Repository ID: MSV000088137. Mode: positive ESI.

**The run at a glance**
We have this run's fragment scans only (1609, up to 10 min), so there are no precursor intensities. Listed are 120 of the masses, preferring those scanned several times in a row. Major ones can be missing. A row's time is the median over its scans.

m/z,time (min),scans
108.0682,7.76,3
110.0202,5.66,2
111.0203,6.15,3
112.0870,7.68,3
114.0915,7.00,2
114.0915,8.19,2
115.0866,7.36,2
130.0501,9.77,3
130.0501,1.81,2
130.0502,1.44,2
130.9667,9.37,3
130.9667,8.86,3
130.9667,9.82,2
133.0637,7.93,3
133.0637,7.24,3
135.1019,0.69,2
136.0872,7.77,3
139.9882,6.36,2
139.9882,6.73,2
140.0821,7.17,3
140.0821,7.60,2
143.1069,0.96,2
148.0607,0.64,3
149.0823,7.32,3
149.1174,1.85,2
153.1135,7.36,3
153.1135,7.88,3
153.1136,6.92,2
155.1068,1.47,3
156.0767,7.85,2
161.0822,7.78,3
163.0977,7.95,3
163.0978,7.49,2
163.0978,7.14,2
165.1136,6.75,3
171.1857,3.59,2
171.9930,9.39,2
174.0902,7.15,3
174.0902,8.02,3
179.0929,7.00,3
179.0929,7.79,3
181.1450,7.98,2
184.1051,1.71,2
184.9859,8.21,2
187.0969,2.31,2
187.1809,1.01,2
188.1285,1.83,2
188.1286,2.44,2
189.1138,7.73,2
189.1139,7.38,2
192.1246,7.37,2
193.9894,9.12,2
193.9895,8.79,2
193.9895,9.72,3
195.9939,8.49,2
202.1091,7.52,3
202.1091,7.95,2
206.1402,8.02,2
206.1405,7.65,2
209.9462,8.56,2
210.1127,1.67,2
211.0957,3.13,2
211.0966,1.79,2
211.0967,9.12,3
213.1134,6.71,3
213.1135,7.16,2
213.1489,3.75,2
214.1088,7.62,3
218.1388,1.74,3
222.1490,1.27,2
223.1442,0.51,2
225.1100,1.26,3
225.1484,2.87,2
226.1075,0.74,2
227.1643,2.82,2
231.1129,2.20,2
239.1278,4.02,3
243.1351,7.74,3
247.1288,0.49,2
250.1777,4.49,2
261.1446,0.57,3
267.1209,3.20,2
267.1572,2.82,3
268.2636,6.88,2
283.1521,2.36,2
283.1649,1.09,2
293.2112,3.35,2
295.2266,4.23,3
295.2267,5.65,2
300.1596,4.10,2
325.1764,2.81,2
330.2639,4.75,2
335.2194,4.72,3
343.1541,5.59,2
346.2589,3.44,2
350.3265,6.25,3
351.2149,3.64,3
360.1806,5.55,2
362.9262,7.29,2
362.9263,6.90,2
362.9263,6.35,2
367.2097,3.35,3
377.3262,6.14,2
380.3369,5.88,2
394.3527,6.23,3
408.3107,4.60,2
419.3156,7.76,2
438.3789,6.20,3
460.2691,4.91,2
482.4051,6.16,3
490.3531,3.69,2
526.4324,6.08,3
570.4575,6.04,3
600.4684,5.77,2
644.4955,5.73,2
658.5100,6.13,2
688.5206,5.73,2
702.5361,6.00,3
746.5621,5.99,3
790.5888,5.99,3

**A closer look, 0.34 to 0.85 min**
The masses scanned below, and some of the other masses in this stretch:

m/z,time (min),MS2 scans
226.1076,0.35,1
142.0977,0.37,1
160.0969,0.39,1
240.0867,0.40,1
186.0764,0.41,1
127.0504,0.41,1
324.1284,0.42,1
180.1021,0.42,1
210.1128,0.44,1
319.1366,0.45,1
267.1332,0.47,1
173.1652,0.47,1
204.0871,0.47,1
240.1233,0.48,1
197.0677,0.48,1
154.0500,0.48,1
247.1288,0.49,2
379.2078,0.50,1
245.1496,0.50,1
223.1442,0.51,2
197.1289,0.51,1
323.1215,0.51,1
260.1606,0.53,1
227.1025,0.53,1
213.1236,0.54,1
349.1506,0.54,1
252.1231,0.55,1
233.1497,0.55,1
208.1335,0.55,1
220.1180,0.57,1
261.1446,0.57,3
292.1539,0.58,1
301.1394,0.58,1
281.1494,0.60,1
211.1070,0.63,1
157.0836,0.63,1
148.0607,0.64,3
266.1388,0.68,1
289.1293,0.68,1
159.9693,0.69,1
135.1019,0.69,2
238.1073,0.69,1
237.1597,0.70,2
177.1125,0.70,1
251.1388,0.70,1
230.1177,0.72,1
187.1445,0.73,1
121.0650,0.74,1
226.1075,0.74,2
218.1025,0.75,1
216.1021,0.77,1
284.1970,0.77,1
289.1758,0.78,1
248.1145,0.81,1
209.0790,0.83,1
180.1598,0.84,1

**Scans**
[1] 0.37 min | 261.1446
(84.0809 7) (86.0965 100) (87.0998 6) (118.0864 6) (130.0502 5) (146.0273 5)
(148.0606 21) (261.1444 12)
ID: Putatively Leu-Glu (C11H20N2O5, [M+H]+): CC(C)CC(N)C(=O)NC(CCC(=O)O)C(=O)O No standard was run, so an isomer is possible. Compound class: Organic acids and derivatives > Carboxylic acids and derivatives.
Assigned peaks:
  84.0809 C5H10N+ (loss of C6H11NO5)
  86.0965 C5H12N+ (loss of C6H9NO5)
  118.0864 C5H12NO2+ (loss of C6H9NO3)
  130.0502 C5H8NO3+ (loss of C6H13NO2)
  148.0606 C5H10NO4+ (loss of C6H11NO)
  261.1444 C11H21N2O5+ precursor

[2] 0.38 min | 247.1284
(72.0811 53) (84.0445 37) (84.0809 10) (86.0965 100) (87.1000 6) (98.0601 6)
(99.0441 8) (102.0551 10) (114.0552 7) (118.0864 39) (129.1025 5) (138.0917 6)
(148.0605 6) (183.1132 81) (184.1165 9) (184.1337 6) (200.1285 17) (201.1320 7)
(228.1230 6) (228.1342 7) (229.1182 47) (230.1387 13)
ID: C10H19N2O5+; most likely C10H18N2O5 as [M+H]+. No structure assigned. Class: Carboxylic acids and derivatives.
Candidates for C10H18N2O5 [M+H]+, with the chance of each:
  H-glu-val-oh, CC(C)C(NC(=O)C(N)CCC(=O)O)C(=O)O 0.49
  gamma-glutamylvaline, CC(C)C(NC(=O)CCC(N)C(=O)O)C(=O)O 0.09
  other 0.42
Assigned peaks:
  72.0811 C4H10N+ (loss of C6H9NO5)
  84.0445 C4H6NO+ (loss of C6H13NO4)
  84.0809 C5H10N+ (loss of C5H9NO5)
  86.0965 C5H12N+ (loss of C5H7NO5)
  98.0601 C5H8NO+ (loss of C5H11NO4)
  99.0441 C5H7O2+ (loss of C5H12N2O3)
  102.0551 C4H8NO2+ (loss of C6H11NO3)
  114.0552 C5H8NO2+ (loss of C5H11NO3)
  118.0864 C5H12NO2+ (loss of C5H7NO3)
  129.1025 C6H13N2O+ (loss of C4H6O4)
  138.0917 C8H12NO+ (loss of C2H7NO4)
  148.0605 C5H10NO4+ (loss of C5H9NO)
  183.1132 C9H15N2O2+ (loss of CH2O2 + H2O)
  229.1182 C10H17N2O4+ (loss of H2O)

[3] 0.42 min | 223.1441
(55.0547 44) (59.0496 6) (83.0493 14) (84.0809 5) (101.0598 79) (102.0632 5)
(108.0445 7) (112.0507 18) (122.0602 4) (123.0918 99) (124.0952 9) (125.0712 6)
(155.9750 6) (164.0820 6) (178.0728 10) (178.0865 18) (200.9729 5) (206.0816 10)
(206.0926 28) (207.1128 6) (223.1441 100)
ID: Ion formula C12H19N2O2+; adduct and structure open.
Assigned peaks:
  55.0547 C4H7+ (loss of C8H12N2O2)
  59.0496 C3H7O+ (loss of C9H12N2O)
  83.0493 C5H7O+ (loss of C7H12N2O)
  84.0809 C5H10N+ (loss of C7H9NO2)
  101.0598 C5H9O2+ (loss of C7H10N2)
  108.0445 C6H6NO+ (loss of C6H13NO)
  122.0602 C7H8NO+ (loss of C5H11NO)
  123.0918 C7H11N2+ (loss of C5H8O2)
  125.0712 C6H9N2O+ (loss of C6H10O)
  178.0865 C10H12NO2+ (loss of C2H7N)
  207.1128 C11H15N2O2+ (loss of CH4)
  223.1441 C12H19N2O2+ precursor

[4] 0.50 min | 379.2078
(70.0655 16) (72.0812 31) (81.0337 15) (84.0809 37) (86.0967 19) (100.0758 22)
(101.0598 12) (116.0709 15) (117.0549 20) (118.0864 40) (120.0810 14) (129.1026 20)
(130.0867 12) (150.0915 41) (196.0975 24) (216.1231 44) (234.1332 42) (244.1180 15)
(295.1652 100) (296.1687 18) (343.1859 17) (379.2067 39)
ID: C16H31N2O8+; most likely C16H30N2O8 as [M+H]+. No structure assigned.
Candidates for C16H30N2O8 [M+H]+, with the chance of each:
  CC(C)C(NC(=O)C(NCC(=O)C(O)C(O)C(O)CO)C(C)C)C(=O)O (in silico) 0.14
  other 0.86
Assigned peaks:
  70.0655 C4H8N+
  72.0812 C4H10N+
  81.0337 C5H5O+
  84.0809 C5H10N+
  86.0967 C5H12N+
  100.0758 C5H10NO+
  101.0598 C5H9O2+
  116.0709 C5H10NO2+
  117.0549 C5H9O3+
  118.0864 C5H12NO2+
  120.0810 C8H10N+
  129.1026 C6H13N2O+
  130.0867 C6H12NO2+
  150.0915 C9H12NO+
  196.0975 C10H14NO3+
  216.1231 C10H18NO4+ (loss of C6H13NO4)
  234.1332 C10H20NO5+ (loss of C6H11NO3)
  244.1180 C11H18NO5+ (loss of C5H13NO3)
  295.1652 C15H23N2O4+
  343.1859 C16H27N2O6+ (loss of 2 H2O)
  379.2067 C16H31N2O8+ precursor

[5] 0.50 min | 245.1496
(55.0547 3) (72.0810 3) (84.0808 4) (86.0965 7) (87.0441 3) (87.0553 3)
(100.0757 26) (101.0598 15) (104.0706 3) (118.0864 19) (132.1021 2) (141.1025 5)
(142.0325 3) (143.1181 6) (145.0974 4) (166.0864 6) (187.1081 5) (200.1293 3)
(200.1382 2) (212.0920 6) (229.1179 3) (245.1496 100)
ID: Ion formula C11H21N2O4+; adduct and structure open. Class: Carboxylic acids and derivatives.
Assigned peaks:
  55.0547 C4H7+ (loss of C7H14N2O4)
  72.0810 C4H10N+ (loss of C7H11NO4)
  84.0808 C5H10N+ (loss of C6H11NO4)
  86.0965 C5H12N+ (loss of C6H9NO4)
  87.0441 C4H7O2+ (loss of C7H14N2O2)
  87.0553 C3H7N2O+ (loss of C8H14O3)
  100.0757 C5H10NO+ (loss of C6H11NO3)
  101.0598 C5H9O2+ (loss of C6H12N2O2)
  104.0706 C4H10NO2+ (loss of C7H11NO2)
  118.0864 C5H12NO2+ (loss of C6H9NO2)
  132.1021 C6H14NO2+ (loss of C5H7NO2)
  141.1025 C7H13N2O+ (loss of C4H8O3)
  143.1181 C7H15N2O+ (loss of C4H6O3)
  145.0974 C6H13N2O2+ (loss of C5H8O2)
  166.0864 C9H12NO2+
  187.1081 C8H15N2O3+ (loss of C3H6O)
  200.1293 C10H18NO3+ (loss of CH3NO)
  229.1179 C10H17N2O4+ (loss of CH4)
  245.1496 C11H21N2O4+ precursor

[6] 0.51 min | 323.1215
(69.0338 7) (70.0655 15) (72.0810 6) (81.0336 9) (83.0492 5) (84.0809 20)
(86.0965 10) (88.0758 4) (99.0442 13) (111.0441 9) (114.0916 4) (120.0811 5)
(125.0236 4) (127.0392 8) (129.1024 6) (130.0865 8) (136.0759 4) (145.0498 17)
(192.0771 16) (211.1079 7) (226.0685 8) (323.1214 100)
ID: Best ion formula, uncertain: C13H20N2NaO6+. This ion alone may not settle the call.
Assigned peaks:
  69.0338 C4H5O+
  70.0655 C4H8N+
  72.0810 C4H10N+
  81.0336 C5H5O+
  83.0492 C5H7O+
  84.0809 C5H10N+
  86.0965 C5H12N+
  88.0758 C4H10NO+
  99.0442 C5H7O2+
  111.0441 C6H7O2+
  114.0916 C6H12NO+
  120.0811 C8H10N+
  125.0236 C6H5O3+ (loss of C7H15N2NaO3)
  127.0392 C6H7O3+ (loss of C7H13N2NaO3)
  129.1024 C6H13N2O+ (loss of C7H7NaO5)
  130.0865 C6H12NO2+ (loss of C7H8NNaO4)
  136.0759 C8H10NO+ (loss of C5H10NNaO5)
  145.0498 C6H9O4+ (loss of C7H11N2NaO2)
  211.1079 C10H15N2O3+ (loss of C3H5NaO3)
  226.0685 C8H13NNaO5+ (loss of C5H7NO)
  323.1214 C13H20N2NaO6+ precursor

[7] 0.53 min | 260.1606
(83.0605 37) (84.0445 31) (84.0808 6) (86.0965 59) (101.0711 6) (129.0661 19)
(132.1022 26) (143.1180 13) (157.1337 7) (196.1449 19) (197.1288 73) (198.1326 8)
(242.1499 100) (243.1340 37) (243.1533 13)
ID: C11H22N3O4+; most likely C11H21N3O4 as [M+H]+. No structure assigned. Class: Carboxylic acids and derivatives.
Candidates for C11H21N3O4 [M+H]+, with the chance of each:
  Gln-Ile, CCC(C)C(NC(=O)C(N)CCC(N)=O)C(=O)O 0.10
  Gln-Leu, CC(C)CC(NC(=O)C(N)CCC(N)=O)C(=O)O 0.06
  other 0.84
Assigned peaks:
  83.0605 C4H7N2+ (loss of C7H15NO4)
  84.0445 C4H6NO+ (loss of C7H16N2O3)
  84.0808 C5H10N+ (loss of C6H12N2O4)
  86.0965 C5H12N+ (loss of C6H10N2O4)
  101.0711 C4H9N2O+ (loss of C7H13NO3)
  129.0661 C5H9N2O2+ (loss of C6H13NO2)
  132.1022 C6H14NO2+ (loss of C5H8N2O2)
  143.1180 C7H15N2O+ (loss of C4H7NO3)
  157.1337 C8H17N2O+ (loss of C3H5NO3)
  196.1449 C10H18N3O+ (loss of CH2O2 + H2O)
  197.1288 C10H17N2O2+ (loss of CH5NO2)
  242.1499 C11H20N3O3+ (loss of H2O)
  243.1340 C11H19N2O4+ (loss of NH3)

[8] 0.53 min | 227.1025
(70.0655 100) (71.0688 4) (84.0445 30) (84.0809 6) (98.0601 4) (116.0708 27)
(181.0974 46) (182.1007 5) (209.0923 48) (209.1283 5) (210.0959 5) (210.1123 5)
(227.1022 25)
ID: Ion formula C10H15N2O4+; adduct and structure open. Class: Carboxylic acids and derivatives.
Assigned peaks:
  70.0655 C4H8N+ (loss of C6H7NO4)
  84.0445 C4H6NO+ (loss of C6H9NO3)
  84.0809 C5H10N+ (loss of C5H5NO4)
  98.0601 C5H8NO+ (loss of C5H7NO3)
  116.0708 C5H10NO2+ (loss of C5H5NO2)
  181.0974 C9H13N2O2+ (loss of CH2O2)
  209.0923 C10H13N2O3+ (loss of H2O)
  227.1022 C10H15N2O4+ precursor

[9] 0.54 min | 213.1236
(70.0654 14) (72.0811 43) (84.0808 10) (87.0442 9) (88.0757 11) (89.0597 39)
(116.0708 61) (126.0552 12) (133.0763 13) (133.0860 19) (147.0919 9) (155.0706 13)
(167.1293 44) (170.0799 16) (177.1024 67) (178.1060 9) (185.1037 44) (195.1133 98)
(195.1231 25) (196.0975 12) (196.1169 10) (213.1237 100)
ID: C10H17N2O3+; most likely C10H16N2O3 as [M+H]+. No structure assigned.
Candidates for C10H16N2O3 [M+H]+, with the chance of each:
  OCCc1cnc(CCO)c(CCO)n1 (in silico) 0.16
  other 0.84
Assigned peaks:
  70.0654 C4H8N+ (loss of C6H9NO3)
  72.0811 C4H10N+ (loss of C6H7NO3)
  84.0808 C5H10N+ (loss of C5H7NO3)
  87.0442 C4H7O2+ (loss of C6H10N2O)
  88.0757 C4H10NO+ (loss of C6H7NO2)
  89.0597 C4H9O2+ (loss of C6H8N2O)
  116.0708 C5H10NO2+ (loss of C5H7NO)
  126.0552 C6H8NO2+ (loss of C4H9NO)
  133.0763 C8H9N2+
  133.0860 C6H13O3+ (loss of C4H4N2)
  147.0919 C9H11N2+
  155.0706 C8H11O3+ (loss of C2H6N2)
  177.1024 C10H13N2O+ (loss of 2 H2O)
  195.1133 C10H15N2O2+ (loss of H2O)
  196.0975 C10H14NO3+ (loss of NH3)
  213.1237 C10H17N2O3+ precursor

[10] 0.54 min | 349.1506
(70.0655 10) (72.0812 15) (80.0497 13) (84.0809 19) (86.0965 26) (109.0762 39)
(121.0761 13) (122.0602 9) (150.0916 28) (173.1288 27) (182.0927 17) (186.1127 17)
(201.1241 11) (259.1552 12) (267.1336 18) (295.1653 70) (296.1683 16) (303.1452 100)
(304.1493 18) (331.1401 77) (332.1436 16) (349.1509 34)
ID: Best ion formula, uncertain: C16H21N4O5+.
Assigned peaks:
  70.0655 C4H8N+
  72.0812 C4H10N+
  80.0497 C5H6N+
  84.0809 C5H10N+
  86.0965 C5H12N+
  109.0762 C6H9N2+
  121.0761 C7H9N2+
  122.0602 C7H8NO+
  150.0916 C9H12NO+ (loss of C7H9N3O4)
  173.1288 C8H17N2O2+ (loss of C8H4N2O3)
  182.0927 C8H12N3O2+ (loss of C8H9NO3)
  186.1127 C9H16NO3+ (loss of C7H5N3O2)
  201.1241 C9H17N2O3+ (loss of C7H4N2O2)
  259.1552 C14H19N4O+ (loss of C2H2O4)
  267.1336 C13H19N2O4+ (loss of C3H2N2O)
  303.1452 C15H19N4O3+ (loss of CH2O2)
  331.1401 C16H19N4O4+ (loss of H2O)
  349.1509 C16H21N4O5+ precursor

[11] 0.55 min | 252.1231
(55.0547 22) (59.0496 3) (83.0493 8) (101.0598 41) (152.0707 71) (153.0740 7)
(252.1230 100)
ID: Ion formula C13H18NO4+; adduct and structure open.
Assigned peaks:
  55.0547 C4H7+ (loss of C9H11NO4)
  59.0496 C3H7O+ (loss of C10H11NO3)
  83.0493 C5H7O+ (loss of C8H11NO3)
  101.0598 C5H9O2+ (loss of C8H9NO2)
  152.0707 C8H10NO2+ (loss of C5H8O2)
  252.1230 C13H18NO4+ precursor

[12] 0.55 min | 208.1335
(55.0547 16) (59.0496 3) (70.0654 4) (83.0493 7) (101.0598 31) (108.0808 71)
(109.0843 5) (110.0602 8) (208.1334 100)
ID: Ion formula C12H18NO2+; adduct and structure open.
Assigned peaks:
  55.0547 C4H7+ (loss of C8H11NO2)
  59.0496 C3H7O+ (loss of C9H11NO)
  70.0654 C4H8N+ (loss of C8H10O2)
  83.0493 C5H7O+ (loss of C7H11NO)
  101.0598 C5H9O2+ (loss of C7H9N)
  108.0808 C7H10N+ (loss of C5H8O2)
  110.0602 C6H8NO+ (loss of C6H10O)
  208.1334 C12H18NO2+ precursor

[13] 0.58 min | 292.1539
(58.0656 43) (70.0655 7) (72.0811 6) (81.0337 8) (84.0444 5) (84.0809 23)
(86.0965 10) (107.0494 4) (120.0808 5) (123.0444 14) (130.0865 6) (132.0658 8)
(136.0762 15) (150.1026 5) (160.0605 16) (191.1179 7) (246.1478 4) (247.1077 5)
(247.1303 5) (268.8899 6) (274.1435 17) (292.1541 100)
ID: Best ion formula, uncertain: C16H22NO4+.
Assigned peaks:
  58.0656 C3H8N+
  70.0655 C4H8N+
  72.0811 C4H10N+
  81.0337 C5H5O+
  84.0444 C4H6NO+
  84.0809 C5H10N+
  86.0965 C5H12N+
  107.0494 C7H7O+ (loss of C9H15NO3)
  120.0808 C8H10N+ (loss of C8H12O4)
  123.0444 C7H7O2+ (loss of C9H15NO2)
  130.0865 C6H12NO2+ (loss of C10H10O2)
  132.0658 C5H10NO3+ (loss of C11H12O)
  136.0762 C8H10NO+ (loss of C8H12O3)
  160.0605 C6H10NO4+ (loss of C10H12)
  274.1435 C16H20NO3+ (loss of H2O)
  292.1541 C16H22NO4+ precursor

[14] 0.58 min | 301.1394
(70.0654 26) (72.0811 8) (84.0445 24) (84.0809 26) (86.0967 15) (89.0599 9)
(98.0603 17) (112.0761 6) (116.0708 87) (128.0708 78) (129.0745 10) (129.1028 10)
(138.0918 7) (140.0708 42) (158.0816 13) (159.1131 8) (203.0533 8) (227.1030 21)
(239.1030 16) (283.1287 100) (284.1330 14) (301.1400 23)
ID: C13H21N2O6+; most likely C13H20N2O6 as [M+H]+. No structure assigned.
Assigned peaks:
  70.0654 C4H8N+
  72.0811 C4H10N+
  84.0445 C4H6NO+
  84.0809 C5H10N+
  86.0967 C5H12N+
  89.0599 C4H9O2+
  98.0603 C5H8NO+
  112.0761 C6H10NO+ (loss of C7H11NO5)
  116.0708 C5H10NO2+ (loss of C8H11NO4)
  128.0708 C6H10NO2+ (loss of C7H11NO4)
  129.1028 C6H13N2O+ (loss of C7H8O5)
  138.0918 C8H12NO+ (loss of C5H9NO5)
  140.0708 C7H10NO2+ (loss of C6H11NO4)
  158.0816 C7H12NO3+ (loss of C6H9NO3)
  159.1131 C7H15N2O2+ (loss of C6H6O4)
  227.1030 C10H15N2O4+ (loss of C3H6O2)
  239.1030 C11H15N2O4+ (loss of C2H6O2)
  283.1287 C13H19N2O5+ (loss of H2O)
  301.1400 C13H21N2O6+ precursor

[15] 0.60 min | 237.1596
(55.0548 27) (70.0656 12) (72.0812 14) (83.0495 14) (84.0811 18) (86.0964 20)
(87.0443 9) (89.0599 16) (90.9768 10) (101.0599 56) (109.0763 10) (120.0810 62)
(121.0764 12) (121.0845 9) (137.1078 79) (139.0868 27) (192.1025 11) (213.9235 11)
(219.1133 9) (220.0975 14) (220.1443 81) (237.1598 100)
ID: C13H21N2O2+; most likely C13H20N2O2 as [M+H]+. No structure assigned.
Assigned peaks:
  55.0548 C4H7+ (loss of C9H14N2O2)
  70.0656 C4H8N+ (loss of C9H13NO2)
  72.0812 C4H10N+ (loss of C9H11NO2)
  83.0495 C5H7O+ (loss of C8H14N2O)
  84.0811 C5H10N+ (loss of C8H11NO2)
  86.0964 C5H12N+ (loss of C8H9NO2)
  87.0443 C4H7O2+ (loss of C9H14N2)
  101.0599 C5H9O2+ (loss of C8H12N2)
  109.0763 C6H9N2+ (loss of C7H12O2)
  120.0810 C8H10N+ (loss of C5H11NO2)
  121.0764 C7H9N2+ (loss of C6H12O2)
  137.1078 C8H13N2+ (loss of C5H8O2)
  139.0868 C7H11N2O+ (loss of C6H10O)
  192.1025 C11H14NO2+ (loss of C2H7N)
  237.1598 C13H21N2O2+ precursor

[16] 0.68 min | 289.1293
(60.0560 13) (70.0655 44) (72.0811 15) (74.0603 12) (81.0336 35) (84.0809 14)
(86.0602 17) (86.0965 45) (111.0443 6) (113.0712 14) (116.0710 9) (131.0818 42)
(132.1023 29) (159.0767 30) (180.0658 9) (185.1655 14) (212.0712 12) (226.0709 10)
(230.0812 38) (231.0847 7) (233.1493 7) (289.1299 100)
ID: Tentative formulas, best first: C14H17N4O3+ 0.66. If right, neutral C14H16N4O3, [M+H]+. Assuming C14H17N4O3+: assigned ions: 230.0812 C13H12NO3+, 212.0712 C13H10NO2+, 180.0658 C9H10NO3+, 159.0767 C6H11N2O3+, 131.0818 C5H11N2O2+, 116.0710 C5H10NO2+, 113.0712 C5H9N2O+, 111.0443 C6H7O2+, 86.0965 C5H12N+, 86.0602 C4H8NO+, 84.0809 C5H10N+, 81.0336 C5H5O+, 74.0603 C3H8NO+, 72.0811 C4H10N+, 70.0655 C4H8N+.

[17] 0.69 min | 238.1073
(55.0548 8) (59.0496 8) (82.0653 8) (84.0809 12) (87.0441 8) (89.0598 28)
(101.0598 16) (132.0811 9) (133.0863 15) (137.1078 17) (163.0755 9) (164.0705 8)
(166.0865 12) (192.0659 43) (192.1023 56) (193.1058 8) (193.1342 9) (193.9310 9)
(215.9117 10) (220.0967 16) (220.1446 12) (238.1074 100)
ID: C12H16NO4+; most likely C12H15NO4 as [M+H]+. No structure assigned.
Assigned peaks:
  55.0548 C4H7+ (loss of C8H9NO4)
  59.0496 C3H7O+ (loss of C9H9NO3)
  82.0653 C5H8N+ (loss of C7H8O4)
  84.0809 C5H10N+ (loss of C7H6O4)
  87.0441 C4H7O2+ (loss of C8H9NO2)
  89.0598 C4H9O2+ (loss of C8H7NO2)
  101.0598 C5H9O2+ (loss of C7H7NO2)
  132.0811 C9H10N+ (loss of C3H6O4)
  133.0863 C6H13O3+ (loss of C6H3NO)
  163.0755 C10H11O2+ (loss of C2H5NO2)
  164.0705 C9H10NO2+ (loss of C3H6O2)
  166.0865 C9H12NO2+ (loss of C3H4O2)
  192.0659 C10H10NO3+ (loss of C2H6O)
  192.1023 C11H14NO2+ (loss of CH2O2)
  220.0967 C12H14NO3+ (loss of H2O)
  238.1074 C12H16NO4+ precursor

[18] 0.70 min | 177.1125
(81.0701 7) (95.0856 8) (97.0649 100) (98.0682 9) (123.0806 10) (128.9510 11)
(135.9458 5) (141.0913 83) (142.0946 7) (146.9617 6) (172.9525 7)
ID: C8H17O4+; most likely C8H16O4 as [M+H]+. No structure assigned.
Candidates for C8H16O4 [M+H]+, with the chance of each:
  CC(O)C1(O)CCC(O)OC1C (in silico) 0.18
  2,3-Dihydropyrenophorolic acid, CC(O)CCC(O)CCC(=O)O 0.04
  other 0.78
Assigned peaks:
  81.0701 C6H9+
  95.0856 C7H11+
  97.0649 C6H9O+
  123.0806 C8H11O+ (loss of 3 H2O)
  141.0913 C8H13O2+ (loss of 2 H2O)

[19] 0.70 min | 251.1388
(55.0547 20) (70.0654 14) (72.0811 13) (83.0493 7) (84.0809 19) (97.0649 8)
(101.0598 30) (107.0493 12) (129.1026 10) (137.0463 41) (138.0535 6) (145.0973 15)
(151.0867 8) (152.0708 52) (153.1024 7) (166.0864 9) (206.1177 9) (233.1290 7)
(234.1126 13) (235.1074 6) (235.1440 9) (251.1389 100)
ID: Ion formula C13H19N2O3+; adduct and structure open.
Candidates for C13H18N2O3 [M+H]+, with the chance of each:
  NCCCCNC(=O)C(=O)Cc1ccc(O)cc1 (in silico) 0.06
  NC(Cc1ccc(O)c(O)c1)C(=O)N1CCCC1 0.04
  other 0.90
Assigned peaks:
  55.0547 C4H7+ (loss of C9H12N2O3)
  70.0654 C4H8N+ (loss of C9H11NO3)
  72.0811 C4H10N+ (loss of C9H9NO3)
  83.0493 C5H7O+ (loss of C8H12N2O2)
  84.0809 C5H10N+ (loss of C8H9NO3)
  97.0649 C6H9O+ (loss of C7H10N2O2)
  101.0598 C5H9O2+ (loss of C8H10N2O)
  107.0493 C7H7O+ (loss of C6H12N2O2)
  129.1026 C6H13N2O+ (loss of C7H6O2)
  137.0463 C7H7NO2+•
  145.0973 C6H13N2O2+ (loss of C7H6O)
  151.0867 C8H11N2O+ (loss of C5H8O2)
  152.0708 C8H10NO2+ (loss of C5H9NO)
  153.1024 C8H13N2O+ (loss of C5H6O2)
  166.0864 C9H12NO2+ (loss of C4H7NO)
  206.1177 C12H16NO2+ (loss of CH3NO)
  233.1290 C13H17N2O2+ (loss of H2O)
  234.1126 C13H16NO3+ (loss of NH3)
  235.1074 C12H15N2O3+ (loss of CH4)
  251.1389 C13H19N2O3+ precursor

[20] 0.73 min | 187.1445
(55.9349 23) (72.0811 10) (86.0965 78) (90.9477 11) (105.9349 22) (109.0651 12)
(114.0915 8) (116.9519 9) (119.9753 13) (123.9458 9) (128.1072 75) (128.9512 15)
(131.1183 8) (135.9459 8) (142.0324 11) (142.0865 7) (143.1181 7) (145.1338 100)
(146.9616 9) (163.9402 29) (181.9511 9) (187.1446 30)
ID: C9H18N2O2, seen as [M+H]+; assigned to N-(5-acetamidopentyl)acetamide, CC(=O)NCCCCCNC(C)=O. Class: Carboxylic acids and derivatives.
Candidates for C9H18N2O2 [M+H]+, with the chance of each:
  N-(5-acetamidopentyl)acetamide, CC(=O)NCCCCCNC(C)=O 0.93
  other 0.07
Assigned peaks:
  72.0811 C4H10N+ (loss of C5H9NO2)
  86.0965 C5H12N+ (loss of C4H7NO2)
  109.0651 C7H9O+
  114.0915 C6H12NO+ (loss of C3H7NO)
  128.1072 C7H14NO+ (loss of C2H5NO)
  131.1183 C6H15N2O+ (loss of C3H4O)
  142.0865 C7H12NO2+ (loss of C2H7N)
  143.1181 C7H15N2O+ (loss of C2H4O)
  145.1338 C7H17N2O+ (loss of C2H2O)
  187.1446 C9H19N2O2+ precursor

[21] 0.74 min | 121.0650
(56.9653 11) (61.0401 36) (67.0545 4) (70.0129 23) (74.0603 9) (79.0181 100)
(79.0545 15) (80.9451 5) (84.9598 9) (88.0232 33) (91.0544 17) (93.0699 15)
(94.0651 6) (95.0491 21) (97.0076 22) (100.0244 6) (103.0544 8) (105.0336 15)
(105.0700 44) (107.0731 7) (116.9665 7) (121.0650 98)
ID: Ion formula C8H9O+; adduct and structure open.
Assigned peaks:
  67.0545 C5H7+ (loss of C3H2O)
  79.0181 C5H3O+ (loss of C3H6)
  79.0545 C6H7+ (loss of C2H2O)
  91.0544 C7H7+ (loss of CH2O)
  93.0699 C7H9+ (loss of CO)
  95.0491 C6H7O+ (loss of C2H2)
  103.0544 C8H7+ (loss of H2O)
  105.0336 C7H5O+ (loss of CH4)
  121.0650 C8H9O+ precursor

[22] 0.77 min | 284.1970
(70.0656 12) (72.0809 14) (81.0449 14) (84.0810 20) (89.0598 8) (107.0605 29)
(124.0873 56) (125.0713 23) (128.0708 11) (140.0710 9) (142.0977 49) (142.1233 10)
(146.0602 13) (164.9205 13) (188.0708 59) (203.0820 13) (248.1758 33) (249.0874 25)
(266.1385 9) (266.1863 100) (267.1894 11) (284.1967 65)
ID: C14H26N3O3+; most likely C14H25N3O3 as [M+H]+. No structure assigned.
Assigned peaks:
  70.0656 C4H8N+
  72.0809 C4H10N+
  81.0449 C4H5N2+
  84.0810 C5H10N+
  107.0605 C6H7N2+ (loss of C8H19NO3)
  124.0873 C6H10N3+ (loss of C8H16O3)
  125.0713 C6H9N2O+ (loss of C8H17NO2)
  128.0708 C6H10NO2+ (loss of C8H16N2O)
  140.0710 C7H10NO2+ (loss of C7H16N2O)
  142.0977 C6H12N3O+ (loss of C8H14O2)
  142.1233 C8H16NO+ (loss of C6H10N2O2)
  146.0602 C9H8NO+
  248.1758 C14H22N3O+ (loss of 2 H2O)
  266.1863 C14H24N3O2+ (loss of H2O)
  284.1967 C14H26N3O3+ precursor

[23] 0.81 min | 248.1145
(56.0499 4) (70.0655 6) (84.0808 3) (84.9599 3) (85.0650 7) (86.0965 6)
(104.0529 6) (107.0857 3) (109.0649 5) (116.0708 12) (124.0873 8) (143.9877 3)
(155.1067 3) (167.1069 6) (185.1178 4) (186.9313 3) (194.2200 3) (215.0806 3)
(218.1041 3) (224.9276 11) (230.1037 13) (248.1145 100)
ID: C11H14N5O2+; most likely C11H13N5O2 as [M+H]+. No structure assigned. This scan alone may not settle the call.
Assigned peaks:
  56.0499 C3H6N+ (loss of C8H8N4O2)
  70.0655 C4H8N+ (loss of C7H6N4O2)
  84.0808 C5H10N+ (loss of C6H4N4O2)
  85.0650 C5H9O+ (loss of C6H5N5O)
  107.0857 C8H11+ (loss of C3H3N5O2)
  109.0649 C7H9O+ (loss of C4H5N5O)
  116.0708 C5H10NO2+ (loss of C6H4N4)
  124.0873 C6H10N3+ (loss of C5H4N2O2)
  215.0806 C10H9N5O+•
  218.1041 C10H12N5O+ (loss of CH2O)
  230.1037 C11H12N5O+ (loss of H2O)
  248.1145 C11H14N5O2+ precursor

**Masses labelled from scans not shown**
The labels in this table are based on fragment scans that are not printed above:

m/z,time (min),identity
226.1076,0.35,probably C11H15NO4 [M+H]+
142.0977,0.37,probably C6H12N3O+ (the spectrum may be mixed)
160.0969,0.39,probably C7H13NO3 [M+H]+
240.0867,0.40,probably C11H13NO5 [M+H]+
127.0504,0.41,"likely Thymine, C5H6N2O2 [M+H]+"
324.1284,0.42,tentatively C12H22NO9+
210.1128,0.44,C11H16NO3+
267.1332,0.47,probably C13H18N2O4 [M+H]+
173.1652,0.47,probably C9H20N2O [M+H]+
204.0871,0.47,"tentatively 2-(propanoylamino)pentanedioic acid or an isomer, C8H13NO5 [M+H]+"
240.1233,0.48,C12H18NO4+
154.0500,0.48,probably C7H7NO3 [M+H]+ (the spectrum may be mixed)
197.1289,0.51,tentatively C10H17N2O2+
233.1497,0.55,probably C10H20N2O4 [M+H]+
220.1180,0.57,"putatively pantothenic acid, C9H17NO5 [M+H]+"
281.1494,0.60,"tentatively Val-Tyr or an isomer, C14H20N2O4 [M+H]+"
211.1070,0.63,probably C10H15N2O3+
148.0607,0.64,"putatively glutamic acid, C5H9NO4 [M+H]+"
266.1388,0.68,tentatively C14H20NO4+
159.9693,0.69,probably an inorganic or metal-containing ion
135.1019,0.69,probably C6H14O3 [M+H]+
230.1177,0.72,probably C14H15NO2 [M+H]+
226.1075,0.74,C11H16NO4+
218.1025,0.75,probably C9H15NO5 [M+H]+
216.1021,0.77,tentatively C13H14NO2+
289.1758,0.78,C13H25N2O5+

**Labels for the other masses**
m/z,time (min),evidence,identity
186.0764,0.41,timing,probably [M+H-H2O]+ of the molecule that gives 204.0871 (tentatively 2-(propanoylamino)pentanedioic acid or an isomer)
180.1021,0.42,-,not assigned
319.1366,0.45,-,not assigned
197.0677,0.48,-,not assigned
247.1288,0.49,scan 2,probably C10H18N2O5 [M+H]+
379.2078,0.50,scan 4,probably C16H30N2O8 [M+H]+
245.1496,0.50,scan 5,C11H21N2O4+
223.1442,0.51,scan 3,C12H19N2O2+
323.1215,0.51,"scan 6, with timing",probably [M+Na]+ of the molecule that gives 301.1394 (C13H20N2O6)
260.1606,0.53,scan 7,probably C11H21N3O4 [M+H]+
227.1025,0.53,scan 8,C10H15N2O4+
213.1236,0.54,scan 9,probably C10H16N2O3 [M+H]+
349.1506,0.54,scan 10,tentatively C16H21N4O5+
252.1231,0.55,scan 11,C13H18NO4+
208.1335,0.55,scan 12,C12H18NO2+
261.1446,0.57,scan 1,"putatively Leu-Glu or an isomer, C11H20N2O5 [M+H]+"
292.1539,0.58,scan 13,tentatively C16H22NO4+
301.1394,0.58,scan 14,probably C13H20N2O6 [M+H]+
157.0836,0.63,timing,probably [M+Na]+ of the molecule that gives 135.1019 (C6H14O3)
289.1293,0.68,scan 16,not assigned
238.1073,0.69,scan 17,probably C12H15NO4 [M+H]+
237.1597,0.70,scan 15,probably C13H20N2O2 [M+H]+
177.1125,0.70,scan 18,probably C8H16O4 [M+H]+
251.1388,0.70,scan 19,C13H19N2O3+
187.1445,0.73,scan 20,"N-(5-acetamidopentyl)acetamide, C9H18N2O2 [M+H]+"
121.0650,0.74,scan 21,C8H9O+
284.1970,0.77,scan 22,probably C14H25N3O3 [M+H]+
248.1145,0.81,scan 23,probably C11H13N5O2 [M+H]+
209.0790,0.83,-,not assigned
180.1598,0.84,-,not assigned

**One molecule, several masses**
- At 0.47 min, 2 masses probably come from one molecule, tentatively 2-(propanoylamino)pentanedioic acid or an isomer (C8H13NO5): 204.0871 [M+H]+ and 186.0764 [M+H-H2O]+.
- At 0.58 min, 2 masses probably come from one molecule, C13H20N2O6: 301.1394 [M+H]+ and 323.1215 [M+Na]+.
- At 0.69 min, 2 masses probably come from one molecule, C6H14O3: 135.1019 [M+H]+ and 157.0836 [M+Na]+.